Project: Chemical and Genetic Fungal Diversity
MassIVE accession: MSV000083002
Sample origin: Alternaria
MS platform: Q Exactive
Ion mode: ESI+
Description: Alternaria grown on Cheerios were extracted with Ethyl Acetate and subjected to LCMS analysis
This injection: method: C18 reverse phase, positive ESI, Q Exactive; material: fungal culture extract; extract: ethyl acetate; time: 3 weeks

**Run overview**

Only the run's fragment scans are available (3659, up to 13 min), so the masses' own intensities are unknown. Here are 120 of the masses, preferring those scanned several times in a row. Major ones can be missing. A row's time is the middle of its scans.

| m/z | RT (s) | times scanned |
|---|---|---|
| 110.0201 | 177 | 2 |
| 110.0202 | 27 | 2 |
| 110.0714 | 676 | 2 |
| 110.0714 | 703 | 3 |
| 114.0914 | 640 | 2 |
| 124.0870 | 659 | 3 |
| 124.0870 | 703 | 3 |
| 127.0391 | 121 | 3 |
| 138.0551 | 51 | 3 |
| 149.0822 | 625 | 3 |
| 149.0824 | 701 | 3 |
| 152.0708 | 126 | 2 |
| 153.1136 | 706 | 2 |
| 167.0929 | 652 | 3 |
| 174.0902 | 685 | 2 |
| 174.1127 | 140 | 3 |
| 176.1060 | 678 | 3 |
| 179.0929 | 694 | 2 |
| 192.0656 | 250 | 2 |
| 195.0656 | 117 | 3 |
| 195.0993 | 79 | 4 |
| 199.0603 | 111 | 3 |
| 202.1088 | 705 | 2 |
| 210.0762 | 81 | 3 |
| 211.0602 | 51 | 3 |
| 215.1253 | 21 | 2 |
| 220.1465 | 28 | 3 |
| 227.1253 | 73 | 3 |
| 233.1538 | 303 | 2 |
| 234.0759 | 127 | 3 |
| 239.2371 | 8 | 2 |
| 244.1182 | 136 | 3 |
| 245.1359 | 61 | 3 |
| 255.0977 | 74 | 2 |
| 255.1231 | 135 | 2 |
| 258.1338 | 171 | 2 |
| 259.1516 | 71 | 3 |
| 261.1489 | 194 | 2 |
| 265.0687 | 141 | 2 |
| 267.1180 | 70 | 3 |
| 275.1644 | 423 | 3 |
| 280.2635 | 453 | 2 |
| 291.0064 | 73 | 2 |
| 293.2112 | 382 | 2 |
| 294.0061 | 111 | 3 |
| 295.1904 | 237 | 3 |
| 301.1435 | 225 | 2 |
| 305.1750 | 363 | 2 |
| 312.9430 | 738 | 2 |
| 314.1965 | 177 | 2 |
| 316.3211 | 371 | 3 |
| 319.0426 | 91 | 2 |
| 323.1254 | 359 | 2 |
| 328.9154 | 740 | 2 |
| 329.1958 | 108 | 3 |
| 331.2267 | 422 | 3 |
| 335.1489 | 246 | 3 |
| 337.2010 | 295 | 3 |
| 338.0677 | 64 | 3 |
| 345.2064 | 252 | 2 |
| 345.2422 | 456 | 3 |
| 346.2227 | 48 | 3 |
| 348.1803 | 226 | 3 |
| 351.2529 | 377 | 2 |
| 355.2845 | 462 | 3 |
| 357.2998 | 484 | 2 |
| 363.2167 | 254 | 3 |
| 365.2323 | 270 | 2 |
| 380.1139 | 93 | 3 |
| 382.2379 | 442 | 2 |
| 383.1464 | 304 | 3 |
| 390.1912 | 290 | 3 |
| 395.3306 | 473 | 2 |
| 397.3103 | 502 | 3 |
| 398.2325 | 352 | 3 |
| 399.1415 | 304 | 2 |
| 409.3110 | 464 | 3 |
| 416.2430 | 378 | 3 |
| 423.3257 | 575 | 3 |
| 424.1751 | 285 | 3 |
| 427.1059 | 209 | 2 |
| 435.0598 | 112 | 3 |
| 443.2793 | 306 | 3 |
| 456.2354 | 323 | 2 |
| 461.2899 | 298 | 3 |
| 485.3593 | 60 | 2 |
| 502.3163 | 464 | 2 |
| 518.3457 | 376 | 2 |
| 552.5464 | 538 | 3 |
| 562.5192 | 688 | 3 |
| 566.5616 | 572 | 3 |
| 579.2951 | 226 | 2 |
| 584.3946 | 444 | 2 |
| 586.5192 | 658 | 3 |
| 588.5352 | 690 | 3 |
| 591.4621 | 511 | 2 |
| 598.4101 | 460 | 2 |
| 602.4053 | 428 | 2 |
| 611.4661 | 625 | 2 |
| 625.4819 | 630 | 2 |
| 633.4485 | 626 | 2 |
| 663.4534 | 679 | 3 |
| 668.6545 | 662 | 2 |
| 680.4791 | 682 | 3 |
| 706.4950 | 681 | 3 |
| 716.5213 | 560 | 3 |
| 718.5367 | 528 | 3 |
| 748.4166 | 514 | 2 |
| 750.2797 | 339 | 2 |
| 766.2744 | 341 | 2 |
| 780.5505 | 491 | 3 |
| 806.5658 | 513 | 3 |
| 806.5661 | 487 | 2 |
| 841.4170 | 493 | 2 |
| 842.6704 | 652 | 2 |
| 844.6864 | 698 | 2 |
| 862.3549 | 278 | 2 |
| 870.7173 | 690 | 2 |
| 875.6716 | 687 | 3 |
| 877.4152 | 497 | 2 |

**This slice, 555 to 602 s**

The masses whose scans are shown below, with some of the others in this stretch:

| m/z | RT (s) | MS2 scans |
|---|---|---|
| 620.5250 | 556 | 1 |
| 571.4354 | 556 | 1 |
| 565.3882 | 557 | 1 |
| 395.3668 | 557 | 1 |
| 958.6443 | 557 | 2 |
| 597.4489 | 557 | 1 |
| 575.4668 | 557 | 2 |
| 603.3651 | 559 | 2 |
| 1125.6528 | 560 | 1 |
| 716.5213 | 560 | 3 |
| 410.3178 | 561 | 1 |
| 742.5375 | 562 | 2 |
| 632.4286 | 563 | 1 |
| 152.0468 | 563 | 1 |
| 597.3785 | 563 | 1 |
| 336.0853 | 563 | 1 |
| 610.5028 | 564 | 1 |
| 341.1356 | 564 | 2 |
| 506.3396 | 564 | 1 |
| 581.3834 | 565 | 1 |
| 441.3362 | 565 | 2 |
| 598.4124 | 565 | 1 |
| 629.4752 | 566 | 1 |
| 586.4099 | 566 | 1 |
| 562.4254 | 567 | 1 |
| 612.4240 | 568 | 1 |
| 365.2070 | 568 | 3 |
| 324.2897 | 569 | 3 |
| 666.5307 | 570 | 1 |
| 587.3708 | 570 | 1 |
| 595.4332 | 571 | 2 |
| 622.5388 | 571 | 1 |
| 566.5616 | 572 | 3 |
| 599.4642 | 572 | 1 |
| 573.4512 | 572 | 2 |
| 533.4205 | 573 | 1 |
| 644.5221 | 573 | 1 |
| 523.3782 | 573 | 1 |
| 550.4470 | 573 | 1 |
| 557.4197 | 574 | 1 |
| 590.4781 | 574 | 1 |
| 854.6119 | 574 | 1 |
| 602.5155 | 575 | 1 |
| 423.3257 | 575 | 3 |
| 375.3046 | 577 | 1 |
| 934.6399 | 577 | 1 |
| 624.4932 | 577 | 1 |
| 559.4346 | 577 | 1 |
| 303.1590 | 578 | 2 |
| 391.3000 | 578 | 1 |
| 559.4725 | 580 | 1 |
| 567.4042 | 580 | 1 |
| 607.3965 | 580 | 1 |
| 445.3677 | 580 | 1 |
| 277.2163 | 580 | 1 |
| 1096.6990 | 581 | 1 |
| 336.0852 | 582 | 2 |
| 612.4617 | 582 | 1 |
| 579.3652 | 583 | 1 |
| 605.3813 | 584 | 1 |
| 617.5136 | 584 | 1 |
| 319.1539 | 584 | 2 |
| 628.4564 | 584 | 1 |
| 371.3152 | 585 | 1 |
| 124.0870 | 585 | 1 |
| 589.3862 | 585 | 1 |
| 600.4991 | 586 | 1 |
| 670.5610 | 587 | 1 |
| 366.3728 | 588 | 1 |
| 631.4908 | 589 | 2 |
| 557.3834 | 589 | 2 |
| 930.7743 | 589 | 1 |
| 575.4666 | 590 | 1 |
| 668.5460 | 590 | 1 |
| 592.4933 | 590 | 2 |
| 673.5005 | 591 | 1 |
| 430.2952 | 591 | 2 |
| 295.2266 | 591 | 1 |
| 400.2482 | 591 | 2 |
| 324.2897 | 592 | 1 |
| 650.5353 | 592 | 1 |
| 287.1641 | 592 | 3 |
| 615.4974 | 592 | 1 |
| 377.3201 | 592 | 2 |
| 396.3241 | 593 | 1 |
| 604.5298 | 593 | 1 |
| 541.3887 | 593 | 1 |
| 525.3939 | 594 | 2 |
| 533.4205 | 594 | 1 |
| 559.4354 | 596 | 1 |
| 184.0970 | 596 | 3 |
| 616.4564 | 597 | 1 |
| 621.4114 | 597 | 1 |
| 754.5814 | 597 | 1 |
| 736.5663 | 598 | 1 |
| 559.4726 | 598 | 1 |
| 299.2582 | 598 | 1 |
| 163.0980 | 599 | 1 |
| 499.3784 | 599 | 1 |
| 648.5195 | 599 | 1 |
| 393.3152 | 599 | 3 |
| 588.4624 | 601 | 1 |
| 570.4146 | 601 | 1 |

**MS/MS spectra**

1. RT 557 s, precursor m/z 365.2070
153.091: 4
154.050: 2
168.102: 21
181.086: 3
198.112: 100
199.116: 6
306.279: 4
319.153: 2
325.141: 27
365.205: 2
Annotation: Tentative formulas, best first: C19H29N2O5+ 0.74. If right, neutral C19H28N2O5, [M+H]+. Under C19H29N2O5+: assigned ions: 198.112 C10H16NO3+, 168.102 C9H14NO2+, 153.091 C9H13O2+.

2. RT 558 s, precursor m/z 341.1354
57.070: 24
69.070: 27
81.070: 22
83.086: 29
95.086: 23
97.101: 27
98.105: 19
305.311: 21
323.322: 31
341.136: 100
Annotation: Likely formula C18H22O5 ([M+Na]+, ion C18H22NaO5+).
Assigned peaks: 341.136 C18H22NaO5+ (precursor) | 97.101 C7H13+ | 95.086 C7H11+ | 83.086 C6H11+ | 81.070 C6H9+ | 69.070 C5H9+ | 57.070 C4H9+

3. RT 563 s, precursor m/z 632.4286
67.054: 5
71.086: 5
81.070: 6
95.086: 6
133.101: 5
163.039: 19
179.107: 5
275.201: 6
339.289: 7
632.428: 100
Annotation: Tentative formulas, best first: C33H63NO8P+ 0.83. If right, neutral C33H62NO8P, [M+H]+. Under C33H63NO8P+: assigned ions: 339.289 C21H39O3+, 275.201 C18H27O2+, 179.107 C11H15O2+, 163.039 C9H7O3+, 133.101 C10H13+, 95.086 C7H11+, 81.070 C6H9+, 71.086 C5H11+, 67.054 C5H7+.

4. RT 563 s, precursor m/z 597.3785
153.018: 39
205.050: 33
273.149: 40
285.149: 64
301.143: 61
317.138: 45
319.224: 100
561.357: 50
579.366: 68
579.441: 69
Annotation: Mass differences fit 2 H2O to 561.357.

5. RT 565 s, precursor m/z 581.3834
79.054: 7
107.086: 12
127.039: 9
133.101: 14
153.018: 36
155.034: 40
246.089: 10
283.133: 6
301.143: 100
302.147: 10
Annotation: Tentative composition C36H53O6+.
Assigned peaks: 301.143 C18H21O4+ | 283.133 C18H19O3+ | 155.034 C7H7O4+ | 153.018 C7H5O4+ | 133.101 C10H13+ | 127.039 C6H7O3+ | 107.086 C8H11+ | 79.054 C6H7+

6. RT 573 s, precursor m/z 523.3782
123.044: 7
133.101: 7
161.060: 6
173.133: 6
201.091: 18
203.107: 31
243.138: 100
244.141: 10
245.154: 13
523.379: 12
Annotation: Tentative composition C34H51O4+.
Assigned peaks: 523.379 C34H51O4+ (precursor) | 245.154 C16H21O2+ | 243.138 C16H19O2+ | 203.107 C13H15O2+ | 201.091 C13H13O2+ | 173.133 C13H17+ | 161.060 C10H9O2+ | 133.101 C10H13+ | 123.044 C7H7O2+

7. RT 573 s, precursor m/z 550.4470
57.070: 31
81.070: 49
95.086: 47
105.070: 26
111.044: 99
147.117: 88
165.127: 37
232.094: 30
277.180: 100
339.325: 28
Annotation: Tentative composition C33H60NO5+. This ion alone may not settle the call.
Assigned peaks: 339.325 C22H43O2+ | 277.180 C17H25O3+ | 165.127 C11H17O+ | 147.117 C11H15+ | 111.044 C6H7O2+ | 105.070 C8H9+ | 95.086 C7H11+ | 81.070 C6H9+ | 57.070 C4H9+

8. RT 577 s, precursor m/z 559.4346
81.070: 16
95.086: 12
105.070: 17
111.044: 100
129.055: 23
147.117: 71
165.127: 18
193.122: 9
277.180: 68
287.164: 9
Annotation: Tentative composition C35H59O5+. A better scan would help confirm this.
Assigned peaks: 287.164 C18H23O3+ | 277.180 C17H25O3+ | 193.122 C12H17O2+ | 165.127 C11H17O+ | 147.117 C11H15+ | 129.055 C6H9O3+ | 111.044 C6H7O2+ | 105.070 C8H9+ | 95.086 C7H11+ | 81.070 C6H9+

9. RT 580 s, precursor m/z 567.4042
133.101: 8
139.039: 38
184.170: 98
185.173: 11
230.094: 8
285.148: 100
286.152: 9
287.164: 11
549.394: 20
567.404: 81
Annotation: Composition C36H55O5+; not identified further.
Assigned peaks: 567.404 C36H55O5+ (precursor) | 549.394 C36H53O4+ (H2O lost) | 287.164 C18H23O3+ | 285.148 C18H21O3+ | 139.039 C7H7O3+ | 133.101 C10H13+

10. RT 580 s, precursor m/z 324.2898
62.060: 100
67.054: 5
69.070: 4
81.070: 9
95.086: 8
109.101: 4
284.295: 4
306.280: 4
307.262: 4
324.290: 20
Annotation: Composition C20H38NO2+; not identified further.
Assigned peaks: 324.290 C20H38NO2+ (precursor) | 109.101 C8H13+ | 95.086 C7H11+ | 81.070 C6H9+ | 67.054 C5H7+ | 62.060 C2H8NO+

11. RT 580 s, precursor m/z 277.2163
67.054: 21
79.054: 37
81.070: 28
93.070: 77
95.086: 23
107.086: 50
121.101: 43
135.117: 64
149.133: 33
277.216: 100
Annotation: Composition C18H29O2+; not identified further.
Assigned peaks: 277.216 C18H29O2+ (precursor) | 149.133 C11H17+ | 135.117 C10H15+ | 121.101 C9H13+ | 107.086 C8H11+ | 95.086 C7H11+ | 93.070 C7H9+ | 81.070 C6H9+ | 79.054 C6H7+ | 67.054 C5H7+

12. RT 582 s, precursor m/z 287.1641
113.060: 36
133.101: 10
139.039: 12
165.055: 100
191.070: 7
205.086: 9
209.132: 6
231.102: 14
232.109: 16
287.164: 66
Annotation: Composition C18H23O3+; not identified further.
Assigned peaks: 287.164 C18H23O3+ (precursor) | 232.109 C14H16O3+• | 231.102 C14H15O3+ (C4H8 lost) | 209.132 C16H17+ (C2H6O3 lost) | 205.086 C12H13O3+ (C6H10 lost) | 191.070 C11H11O3+ (C7H12 lost) | 165.055 C9H9O3+ | 139.039 C7H7O3+ | 133.101 C10H13+ | 113.060 C6H9O2+

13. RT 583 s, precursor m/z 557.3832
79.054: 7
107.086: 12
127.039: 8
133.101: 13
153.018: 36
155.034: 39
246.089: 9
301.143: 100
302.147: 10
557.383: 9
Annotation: Likely formula C34H52O6 ([M+H]+, ion C34H53O6+).
Assigned peaks: 557.383 C34H53O6+ (precursor) | 301.143 C18H21O4+ | 155.034 C7H7O4+ | 153.018 C7H5O4+ | 133.101 C10H13+ | 127.039 C6H7O3+ | 107.086 C8H11+ | 79.054 C6H7+

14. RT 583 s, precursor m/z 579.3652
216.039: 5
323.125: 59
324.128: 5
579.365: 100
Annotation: Likely formula C34H52O6 ([M+Na]+, ion C34H52NaO6+).
Chance of each structure for C34H52O6 [M+Na]+: 0.10 CCCCCCCCCCCCCCCC(=O)Oc1cc(O)c2c(c1)C=CCCCC(=O)CCCC(C)OC2=O | 0.08 CCCCCCCCCCCCCCCC(=O)Oc1cc(O)cc2c1C(=O)OC(C)CCCC(=O)CCCC=C2 | 0.82 not listed
Assigned peaks: 579.365 C34H52NaO6+ (precursor) | 323.125 C18H20NaO4+

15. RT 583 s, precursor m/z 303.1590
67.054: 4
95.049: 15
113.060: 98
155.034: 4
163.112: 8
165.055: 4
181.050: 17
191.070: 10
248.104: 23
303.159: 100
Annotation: Composition C18H23O4+; not identified further.
Assigned peaks: 303.159 C18H23O4+ (precursor) | 248.104 C14H16O4+• | 191.070 C11H11O3+ | 181.050 C9H9O4+ | 163.112 C11H15O+ | 155.034 C7H7O4+ | 113.060 C6H9O2+ | 95.049 C6H7O+ | 67.054 C5H7+

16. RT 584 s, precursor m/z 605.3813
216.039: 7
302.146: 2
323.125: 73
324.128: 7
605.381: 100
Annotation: Likely formula C36H54O6 ([M+Na]+, ion C36H54NaO6+).
Chance of each structure for C36H54O6 [M+Na]+: 0.09 CCCCCCCCC=CCCCCCCCC(=O)OC1C=CCC(C)OC(=O)c2c(O)cc(O)cc2C=CCCC1 (in silico) | 0.03 CCCCCCCCC=CCCCCCCCC(=O)OC(C)CC=CCCCCc1cc2cc(O)cc(O)c2c(=O)o1 (in silico) | 0.88 not listed
Assigned peaks: 605.381 C36H54NaO6+ (precursor) | 323.125 C18H20NaO4+

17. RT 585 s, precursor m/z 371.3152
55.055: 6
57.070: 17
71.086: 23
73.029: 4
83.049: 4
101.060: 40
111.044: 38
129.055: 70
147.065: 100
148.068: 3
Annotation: [M+H]+ of Di(2-ethylhexyl) adipate (C22H42O4); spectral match. CCCCC(CC)COC(=O)CCCCC(=O)OCC(CC)CCCC.
Assigned peaks: 147.065 C6H11O4+ | 129.055 C6H9O3+ | 111.044 C6H7O2+ | 101.060 C5H9O2+ | 71.086 C5H11+ | 57.070 C4H9+ from *CCCC | 55.055 C4H7+

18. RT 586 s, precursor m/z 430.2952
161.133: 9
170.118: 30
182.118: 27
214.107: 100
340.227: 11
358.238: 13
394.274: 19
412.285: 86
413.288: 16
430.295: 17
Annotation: [M+H]+ of C26H39NO4; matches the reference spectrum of C1=CC(C2(C)OC2C)C(C(=O)c2c(O)c(C(C)CC)n(C)c2O)C2C(C)CC(C)CC12. Isomers are not excluded.
Assigned peaks: 430.295 C26H40NO4+ (precursor) | 412.285 C26H38NO3+ (H2O lost) | 394.274 C26H36NO2+ (2 H2O lost) | 358.238 C22H32NO3+ from *C1C=CC2CC(C)CC(C)C2C1C(=O)c1c(O)c(C(C)CC)n(C)c1O | 340.227 C22H30NO2+ (C4H10O2 lost) | 214.107 C10H16NO4+ | 182.118 C10H16NO2+ | 170.118 C9H16NO2+ from *c1c(O)c(C(C)CC)n(C)c1O | 161.133 C12H17+

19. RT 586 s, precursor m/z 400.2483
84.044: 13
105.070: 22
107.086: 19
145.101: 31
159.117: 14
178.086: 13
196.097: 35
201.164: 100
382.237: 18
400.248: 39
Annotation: Level 3: C24H33NO4 | [M+H]+ | Altersetin or isomer | CC=CC=CC1C=CC2CC(C)CCC2C1(C)C(O)=C1C(=O)C(C(C)O)N=C1O The spectrum does not separate it from CC=CC=CC1C=CC2CC(C)CCC2C1(C)C(=O)c1c(O)[nH]c(C(C)O)c1O.
Assigned peaks: 400.248 C24H34NO4+ (precursor) | 382.237 C24H32NO3+ (H2O lost) | 201.164 C15H21+ | 196.097 C10H14NO3+ | 178.086 C10H12NO2+ | 159.117 C12H15+ | 145.101 C11H13+ | 107.086 C8H11+ | 105.070 C8H9+ | 84.044 C4H6NO+

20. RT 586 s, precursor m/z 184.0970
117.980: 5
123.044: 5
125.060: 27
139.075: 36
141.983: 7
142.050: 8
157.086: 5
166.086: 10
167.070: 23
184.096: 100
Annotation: Composition C9H14NO3+; not identified further.
Chance of each structure for C9H13NO3 [M+H]+: 0.10 3-Aipta, CC(=O)C1=C(O)C(C(C)C)NC1=O | 0.90 not listed
Assigned peaks: 184.096 C9H14NO3+ (precursor) | 167.070 C9H11O3+ (NH3 lost) | 166.086 C9H12NO2+ (H2O lost) | 157.086 C8H13O3+ (HCN lost) | 142.050 C6H8NO3+ (C3H6 lost) | 139.075 C8H11O2+ (CH3NO lost) | 125.060 C7H9O2+ (C2H5NO lost) | 123.044 C7H7O2+ (C2H7NO lost)

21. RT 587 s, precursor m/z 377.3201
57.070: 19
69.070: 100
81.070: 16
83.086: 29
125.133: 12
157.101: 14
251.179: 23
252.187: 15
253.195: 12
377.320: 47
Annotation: Composition C28H41+; not identified further. Likely class: Steroids and steroid derivatives.
Assigned peaks: 377.320 C28H41+ (precursor) | 253.195 C19H25+ | 252.187 C19H24+• | 251.179 C19H23+ | 157.101 C12H13+ | 125.133 C9H17+ | 83.086 C6H11+ | 81.070 C6H9+ | 69.070 C5H9+ | 57.070 C4H9+

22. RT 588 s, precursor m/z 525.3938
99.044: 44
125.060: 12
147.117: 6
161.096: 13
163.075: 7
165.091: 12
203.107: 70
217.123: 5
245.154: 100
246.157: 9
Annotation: Composition C34H53O4+; not identified further.
Assigned peaks: 245.154 C16H21O2+ | 217.123 C14H17O2+ | 203.107 C13H15O2+ | 165.091 C10H13O2+ | 163.075 C10H11O2+ | 161.096 C11H13O+ | 147.117 C11H15+ | 125.060 C7H9O2+ | 99.044 C5H7O2+

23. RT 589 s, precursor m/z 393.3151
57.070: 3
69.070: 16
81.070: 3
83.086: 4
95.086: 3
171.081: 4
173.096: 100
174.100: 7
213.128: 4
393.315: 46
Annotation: Likely formula C28H40O ([M+H]+, ion C28H41O+).
Assigned peaks: 393.315 C28H41O+ (precursor) | 173.096 C12H13O+ | 171.081 C12H11O+ | 83.086 C6H11+ | 69.070 C5H9+

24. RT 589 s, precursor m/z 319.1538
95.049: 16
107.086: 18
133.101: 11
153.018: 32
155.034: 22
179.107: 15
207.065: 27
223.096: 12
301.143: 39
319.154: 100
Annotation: Likely formula C18H22O5 ([M+H]+, ion C18H23O5+).
Assigned peaks: 319.154 C18H23O5+ (precursor) | 301.143 C18H21O4+ (H2O lost) | 223.096 C12H15O4+ (C6H8O lost) | 207.065 C11H11O4+ | 179.107 C11H15O2+ | 155.034 C7H7O4+ | 153.018 C7H5O4+ | 133.101 C10H13+ | 107.086 C8H11+ | 95.049 C6H7O+

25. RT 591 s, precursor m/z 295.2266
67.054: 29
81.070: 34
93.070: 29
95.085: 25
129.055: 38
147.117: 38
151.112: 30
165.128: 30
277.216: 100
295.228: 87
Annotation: Composition C18H31O3+; not identified further.
Assigned peaks: 295.228 C18H31O3+ (precursor) | 277.216 C18H29O2+ (H2O lost) | 165.128 C11H17O+ | 151.112 C10H15O+ | 147.117 C11H15+ | 129.055 C6H9O3+ | 95.085 C7H11+ | 93.070 C7H9+ | 81.070 C6H9+ | 67.054 C5H7+

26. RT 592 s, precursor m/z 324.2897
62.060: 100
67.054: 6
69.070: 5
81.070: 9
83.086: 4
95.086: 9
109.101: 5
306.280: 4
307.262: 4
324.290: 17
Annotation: Composition C20H38NO2+; not identified further. Likely class: Organonitrogen compounds.
Assigned peaks: 324.290 C20H38NO2+ (precursor) | 306.280 C20H36NO+ (H2O lost) | 109.101 C8H13+ | 95.086 C7H11+ | 81.070 C6H9+ | 69.070 C5H9+ | 67.054 C5H7+ | 62.060 C2H8NO+

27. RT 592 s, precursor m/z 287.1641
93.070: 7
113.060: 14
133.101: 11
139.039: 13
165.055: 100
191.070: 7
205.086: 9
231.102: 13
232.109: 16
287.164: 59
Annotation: Composition C18H23O3+; not identified further.
Assigned peaks: 287.164 C18H23O3+ (precursor) | 232.109 C14H16O3+• | 231.102 C14H15O3+ (C4H8 lost) | 205.086 C12H13O3+ (C6H10 lost) | 191.070 C11H11O3+ (C7H12 lost) | 165.055 C9H9O3+ | 139.039 C7H7O3+ | 133.101 C10H13+ | 113.060 C6H9O2+ | 93.070 C7H9+

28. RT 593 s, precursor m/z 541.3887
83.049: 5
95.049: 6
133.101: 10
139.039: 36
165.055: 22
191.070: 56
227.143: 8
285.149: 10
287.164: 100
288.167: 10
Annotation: Tentative composition C34H53O5+.
Assigned peaks: 287.164 C18H23O3+ | 285.149 C18H21O3+ | 227.143 C16H19O+ | 191.070 C11H11O3+ | 165.055 C9H9O3+ | 139.039 C7H7O3+ | 133.101 C10H13+ | 95.049 C6H7O+ | 83.049 C5H7O+

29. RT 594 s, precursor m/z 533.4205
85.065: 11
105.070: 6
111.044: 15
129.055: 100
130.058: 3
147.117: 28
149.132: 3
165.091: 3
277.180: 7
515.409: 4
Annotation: Tentative composition C33H57O5+.
Assigned peaks: 277.180 C17H25O3+ | 147.117 C11H15+ | 129.055 C6H9O3+ | 111.044 C6H7O2+ | 105.070 C8H9+ | 85.065 C5H9O+

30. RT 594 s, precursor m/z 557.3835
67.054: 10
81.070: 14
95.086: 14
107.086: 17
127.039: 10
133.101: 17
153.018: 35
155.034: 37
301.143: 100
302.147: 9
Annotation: Composition C34H53O6+; not identified further.
Assigned peaks: 301.143 C18H21O4+ | 155.034 C7H7O4+ | 153.018 C7H5O4+ | 133.101 C10H13+ | 127.039 C6H7O3+ | 107.086 C8H11+ | 95.086 C7H11+ | 81.070 C6H9+ | 67.054 C5H7+

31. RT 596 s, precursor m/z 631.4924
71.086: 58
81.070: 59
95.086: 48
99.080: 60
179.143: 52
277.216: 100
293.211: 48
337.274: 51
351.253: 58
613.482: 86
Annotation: Likely formula C39H66O6 ([M+H]+, ion C39H67O6+).
Assigned peaks: 613.482 C39H65O5+ (H2O lost) | 351.253 C21H35O4+ | 337.274 C21H37O3+ | 293.211 C18H29O3+ | 277.216 C18H29O2+ | 179.143 C12H19O+ | 99.080 C6H11O+ | 95.086 C7H11+ | 81.070 C6H9+ | 71.086 C5H11+

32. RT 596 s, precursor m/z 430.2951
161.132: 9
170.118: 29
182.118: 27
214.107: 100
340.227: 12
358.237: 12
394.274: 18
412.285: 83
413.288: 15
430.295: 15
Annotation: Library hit: CCC(C)c1c(O)c(C(=O)C2C3C(C)CC(C)CC3C=CC2C2(C)OC2C)c(O)n1C; C26H39NO4; [M+H]+.
Assigned peaks: 430.295 C26H40NO4+ (precursor) | 412.285 C26H38NO3+ (H2O lost) | 394.274 C26H36NO2+ (2 H2O lost) | 358.237 C22H32NO3+ from *C1C=CC2CC(C)CC(C)C2C1C(=O)c1c(O)c(C(C)CC)n(C)c1O | 340.227 C22H30NO2+ (C4H10O2 lost) | 214.107 C10H16NO4+ | 182.118 C10H16NO2+ | 170.118 C9H16NO2+ from *c1c(O)c(C(C)CC)n(C)c1O | 161.132 C12H17+

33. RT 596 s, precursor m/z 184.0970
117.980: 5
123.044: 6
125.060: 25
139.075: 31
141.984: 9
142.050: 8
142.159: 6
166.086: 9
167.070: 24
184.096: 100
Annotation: Composition C9H14NO3+; not identified further.
Chance of each structure for C9H13NO3 [M+H]+: 0.10 3-Aipta, CC(=O)C1=C(O)C(C(C)C)NC1=O | 0.90 not listed
Assigned peaks: 184.096 C9H14NO3+ (precursor) | 167.070 C9H11O3+ (NH3 lost) | 166.086 C9H12NO2+ (H2O lost) | 142.050 C6H8NO3+ (C3H6 lost) | 139.075 C8H11O2+ (CH3NO lost) | 125.060 C7H9O2+ (C2H5NO lost) | 123.044 C7H7O2+ (C2H7NO lost)

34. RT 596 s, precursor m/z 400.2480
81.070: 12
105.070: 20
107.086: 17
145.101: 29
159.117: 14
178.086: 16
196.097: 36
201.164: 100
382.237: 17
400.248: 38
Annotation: Level 3: C24H33NO4 | [M+H]+ | Altersetin or isomer | CC=CC=CC1C=CC2CC(C)CCC2C1(C)C(O)=C1C(=O)C(C(C)O)N=C1O Could also be CC=CC=CC1C=CC2CC(C)CCC2C1(C)C(=O)c1c(O)[nH]c(C(C)O)c1O.
Assigned peaks: 400.248 C24H34NO4+ (precursor) | 382.237 C24H32NO3+ (H2O lost) | 201.164 C15H21+ | 196.097 C10H14NO3+ | 178.086 C10H12NO2+ | 159.117 C12H15+ | 145.101 C11H13+ | 107.086 C8H11+ | 105.070 C8H9+ | 81.070 C6H9+

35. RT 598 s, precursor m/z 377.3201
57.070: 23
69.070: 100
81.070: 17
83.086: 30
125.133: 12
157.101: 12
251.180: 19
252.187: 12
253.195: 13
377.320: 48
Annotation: Composition C28H41+; not identified further. Likely class: Steroids and steroid derivatives.
Assigned peaks: 377.320 C28H41+ (precursor) | 253.195 C19H25+ | 252.187 C19H24+• | 251.180 C19H23+ | 157.101 C12H13+ | 125.133 C9H17+ | 83.086 C6H11+ | 81.070 C6H9+ | 69.070 C5H9+ | 57.070 C4H9+

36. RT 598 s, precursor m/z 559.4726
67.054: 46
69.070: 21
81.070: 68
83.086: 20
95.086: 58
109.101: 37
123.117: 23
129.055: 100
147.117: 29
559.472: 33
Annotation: Tentative composition C36H63O4+.
Assigned peaks: 559.472 C36H63O4+ (precursor) | 147.117 C11H15+ | 129.055 C6H9O3+ | 123.117 C9H15+ | 109.101 C8H13+ | 95.086 C7H11+ | 83.086 C6H11+ | 81.070 C6H9+ | 69.070 C5H9+ | 67.054 C5H7+

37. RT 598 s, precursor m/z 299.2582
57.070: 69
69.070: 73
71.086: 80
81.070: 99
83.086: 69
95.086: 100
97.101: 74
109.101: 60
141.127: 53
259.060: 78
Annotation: Composition C18H35O3+; not identified further.
Assigned peaks: 141.127 C9H17O+ | 109.101 C8H13+ | 97.101 C7H13+ | 95.086 C7H11+ | 83.086 C6H11+ | 81.070 C6H9+ | 71.086 C5H11+ | 69.070 C5H9+ | 57.070 C4H9+

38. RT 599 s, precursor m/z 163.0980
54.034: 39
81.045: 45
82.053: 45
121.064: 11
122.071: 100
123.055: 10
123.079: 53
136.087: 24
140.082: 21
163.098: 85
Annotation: Composition C8H11N4+; not identified further.
Assigned peaks: 163.098 C8H11N4+ (precursor) | 136.087 C7H10N3+ (HCN lost) | 123.079 C6H9N3+• | 122.071 C6H8N3+ (C2H3N lost) | 121.064 C6H7N3+• | 81.045 C4H5N2+ (C4H6N2 lost) | 54.034 C3H4N+

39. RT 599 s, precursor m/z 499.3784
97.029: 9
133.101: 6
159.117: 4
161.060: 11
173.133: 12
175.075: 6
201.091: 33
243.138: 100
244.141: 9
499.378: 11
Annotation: Composition C32H51O4+; not identified further.
Assigned peaks: 499.378 C32H51O4+ (precursor) | 243.138 C16H19O2+ | 201.091 C13H13O2+ | 175.075 C11H11O2+ | 173.133 C13H17+ | 161.060 C10H9O2+ | 159.117 C12H15+ | 133.101 C10H13+ | 97.029 C5H5O2+

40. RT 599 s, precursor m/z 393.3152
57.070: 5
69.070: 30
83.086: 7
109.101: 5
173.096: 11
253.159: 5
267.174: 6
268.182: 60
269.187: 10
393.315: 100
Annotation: Composition C28H41O+; not identified further.
Assigned peaks: 393.315 C28H41O+ (precursor) | 268.182 C19H24O+• | 267.174 C19H23O+ | 253.159 C18H21O+ | 173.096 C12H13O+ | 109.101 C8H13+ | 83.086 C6H11+ | 69.070 C5H9+ | 57.070 C4H9+

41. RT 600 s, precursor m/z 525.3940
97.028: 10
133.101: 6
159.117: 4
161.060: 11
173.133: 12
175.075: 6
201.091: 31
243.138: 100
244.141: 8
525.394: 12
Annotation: Composition C34H53O4+; not identified further.
Assigned peaks: 525.394 C34H53O4+ (precursor) | 243.138 C16H19O2+ | 201.091 C13H13O2+ | 175.075 C11H11O2+ | 173.133 C13H17+ | 161.060 C10H9O2+ | 159.117 C12H15+ | 133.101 C10H13+ | 97.028 C5H5O2+

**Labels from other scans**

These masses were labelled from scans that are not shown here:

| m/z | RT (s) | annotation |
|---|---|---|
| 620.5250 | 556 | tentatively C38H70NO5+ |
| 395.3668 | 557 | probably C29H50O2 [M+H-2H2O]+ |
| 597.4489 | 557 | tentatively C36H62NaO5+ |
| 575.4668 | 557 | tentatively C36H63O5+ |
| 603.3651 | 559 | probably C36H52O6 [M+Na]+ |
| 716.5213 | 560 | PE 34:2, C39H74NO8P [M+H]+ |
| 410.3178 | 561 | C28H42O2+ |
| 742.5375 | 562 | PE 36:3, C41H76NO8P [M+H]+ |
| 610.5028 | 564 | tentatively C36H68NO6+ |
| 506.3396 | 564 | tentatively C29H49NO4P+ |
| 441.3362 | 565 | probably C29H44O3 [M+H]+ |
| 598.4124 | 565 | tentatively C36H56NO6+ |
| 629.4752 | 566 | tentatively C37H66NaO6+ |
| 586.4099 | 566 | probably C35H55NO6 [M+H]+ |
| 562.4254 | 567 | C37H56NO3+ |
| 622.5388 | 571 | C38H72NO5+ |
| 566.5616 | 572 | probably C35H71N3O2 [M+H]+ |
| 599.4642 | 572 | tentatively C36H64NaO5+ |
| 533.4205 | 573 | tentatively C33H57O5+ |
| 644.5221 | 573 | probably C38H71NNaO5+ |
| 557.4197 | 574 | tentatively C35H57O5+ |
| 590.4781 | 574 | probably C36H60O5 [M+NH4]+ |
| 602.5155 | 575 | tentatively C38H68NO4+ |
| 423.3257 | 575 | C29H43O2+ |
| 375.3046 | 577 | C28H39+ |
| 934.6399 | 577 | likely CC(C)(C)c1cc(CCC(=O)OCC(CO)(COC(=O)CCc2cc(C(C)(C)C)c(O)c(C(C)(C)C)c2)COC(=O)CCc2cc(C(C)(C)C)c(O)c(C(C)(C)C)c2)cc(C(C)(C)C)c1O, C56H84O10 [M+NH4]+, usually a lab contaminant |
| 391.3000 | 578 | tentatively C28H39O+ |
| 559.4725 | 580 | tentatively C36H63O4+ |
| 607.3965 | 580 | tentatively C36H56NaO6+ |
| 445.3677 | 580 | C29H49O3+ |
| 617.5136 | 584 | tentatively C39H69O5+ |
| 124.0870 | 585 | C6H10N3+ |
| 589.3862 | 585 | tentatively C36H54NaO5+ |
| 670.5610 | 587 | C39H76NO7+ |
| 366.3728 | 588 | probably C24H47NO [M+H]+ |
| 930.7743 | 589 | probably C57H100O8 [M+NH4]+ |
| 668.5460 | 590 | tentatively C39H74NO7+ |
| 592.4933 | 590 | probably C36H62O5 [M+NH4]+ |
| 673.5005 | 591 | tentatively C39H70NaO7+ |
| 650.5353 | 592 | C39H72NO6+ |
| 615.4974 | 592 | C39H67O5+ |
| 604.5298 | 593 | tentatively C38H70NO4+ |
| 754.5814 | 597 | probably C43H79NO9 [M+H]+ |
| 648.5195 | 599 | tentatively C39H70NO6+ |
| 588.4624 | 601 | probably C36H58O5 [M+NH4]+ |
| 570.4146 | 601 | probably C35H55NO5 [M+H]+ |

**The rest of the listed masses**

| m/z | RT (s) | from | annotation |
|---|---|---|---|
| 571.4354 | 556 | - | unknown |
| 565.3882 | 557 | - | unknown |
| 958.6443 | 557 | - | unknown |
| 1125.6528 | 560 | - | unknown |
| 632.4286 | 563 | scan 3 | unknown |
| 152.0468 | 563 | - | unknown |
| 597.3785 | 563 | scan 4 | unknown |
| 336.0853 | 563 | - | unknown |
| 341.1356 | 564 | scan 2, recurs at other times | probably C18H22O5 [M+Na]+ (perhaps background, or a peak's tail) |
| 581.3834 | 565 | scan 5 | tentatively C36H53O6+ |
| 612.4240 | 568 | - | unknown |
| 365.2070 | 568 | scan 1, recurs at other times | unknown (perhaps background, or a peak's tail) |
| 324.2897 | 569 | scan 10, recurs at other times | C20H38NO2+ (perhaps background, or a peak's tail) |
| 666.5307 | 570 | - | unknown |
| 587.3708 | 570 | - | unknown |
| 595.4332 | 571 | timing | probably [M+Na]+ of the molecule that gives 590.4781 (C36H60O5) |
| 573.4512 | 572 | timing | probably [M+H]+ of the molecule that gives 590.4781 (C36H60O5) |
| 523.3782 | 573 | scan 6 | tentatively C34H51O4+ |
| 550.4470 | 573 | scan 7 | tentatively C33H60NO5+ |
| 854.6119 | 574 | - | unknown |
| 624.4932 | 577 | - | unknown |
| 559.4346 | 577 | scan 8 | tentatively C35H59O5+ |
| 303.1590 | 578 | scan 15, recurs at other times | C18H23O4+ (perhaps background, or a peak's tail) |
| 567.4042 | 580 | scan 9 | C36H55O5+ |
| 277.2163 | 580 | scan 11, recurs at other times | C18H29O2+ (perhaps background, or a peak's tail) |
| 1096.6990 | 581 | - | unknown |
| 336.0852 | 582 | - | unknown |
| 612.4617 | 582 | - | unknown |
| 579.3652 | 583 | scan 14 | probably C34H52O6 [M+Na]+ |
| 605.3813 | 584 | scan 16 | probably C36H54O6 [M+Na]+ |
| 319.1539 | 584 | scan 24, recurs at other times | probably C18H22O5 [M+H]+ (perhaps background, or a peak's tail) |
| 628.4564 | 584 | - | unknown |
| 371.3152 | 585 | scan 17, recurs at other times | putatively Di(2-ethylhexyl) adipate, C22H42O4 [M+H]+, usually a lab contaminant (perhaps background, or a peak's tail) |
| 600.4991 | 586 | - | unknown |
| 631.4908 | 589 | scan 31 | probably C39H66O6 [M+H]+ |
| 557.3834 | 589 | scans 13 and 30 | probably C34H52O6 [M+H]+ |
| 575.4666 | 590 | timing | probably [M+H]+ of the molecule that gives 592.4933 (C36H62O5) |
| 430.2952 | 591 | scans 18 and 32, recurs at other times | putatively CCC(C)c1c(O)c(C(=O)C2C3C(C)CC(C)CC3C=CC2C2(C)OC2C)c(O)n1C, C26H39NO4 [M+H]+ (perhaps background, or a peak's tail) |
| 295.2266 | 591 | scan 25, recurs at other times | C18H31O3+ (perhaps background, or a peak's tail) |
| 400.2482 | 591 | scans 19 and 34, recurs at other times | tentatively Altersetin or an isomer, C24H33NO4 [M+H]+ (perhaps background, or a peak's tail) |
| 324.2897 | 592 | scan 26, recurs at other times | C20H38NO2+ (perhaps background, or a peak's tail) |
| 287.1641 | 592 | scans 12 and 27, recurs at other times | C18H23O3+ (perhaps background, or a peak's tail) |
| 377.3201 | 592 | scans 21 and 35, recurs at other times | C28H41+ (perhaps background, or a peak's tail) |
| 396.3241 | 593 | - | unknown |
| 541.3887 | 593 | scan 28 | tentatively C34H53O5+ |
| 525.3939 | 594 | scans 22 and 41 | C34H53O4+ |
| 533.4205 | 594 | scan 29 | tentatively C33H57O5+ |
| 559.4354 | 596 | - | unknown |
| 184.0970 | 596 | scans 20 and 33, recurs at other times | C9H14NO3+ (perhaps background, or a peak's tail) |
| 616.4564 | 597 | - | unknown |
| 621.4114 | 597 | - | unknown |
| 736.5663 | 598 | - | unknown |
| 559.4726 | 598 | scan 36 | tentatively C36H63O4+ |
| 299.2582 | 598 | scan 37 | C18H35O3+ |
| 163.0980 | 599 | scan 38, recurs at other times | C8H11N4+ (perhaps background, or a peak's tail) |
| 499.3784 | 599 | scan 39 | C32H51O4+ |
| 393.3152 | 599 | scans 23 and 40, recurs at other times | probably C28H40O [M+H]+ (perhaps background, or a peak's tail) |

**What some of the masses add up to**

- At 574 s, 3 masses probably come from one molecule, C36H60O5: 590.4781 [M+NH4]+, 573.4512 [M+H]+ and 595.4332 [M+Na]+.
- At 590 s, 2 masses probably come from one molecule, C36H62O5: 592.4933 [M+NH4]+ and 575.4666 [M+H]+.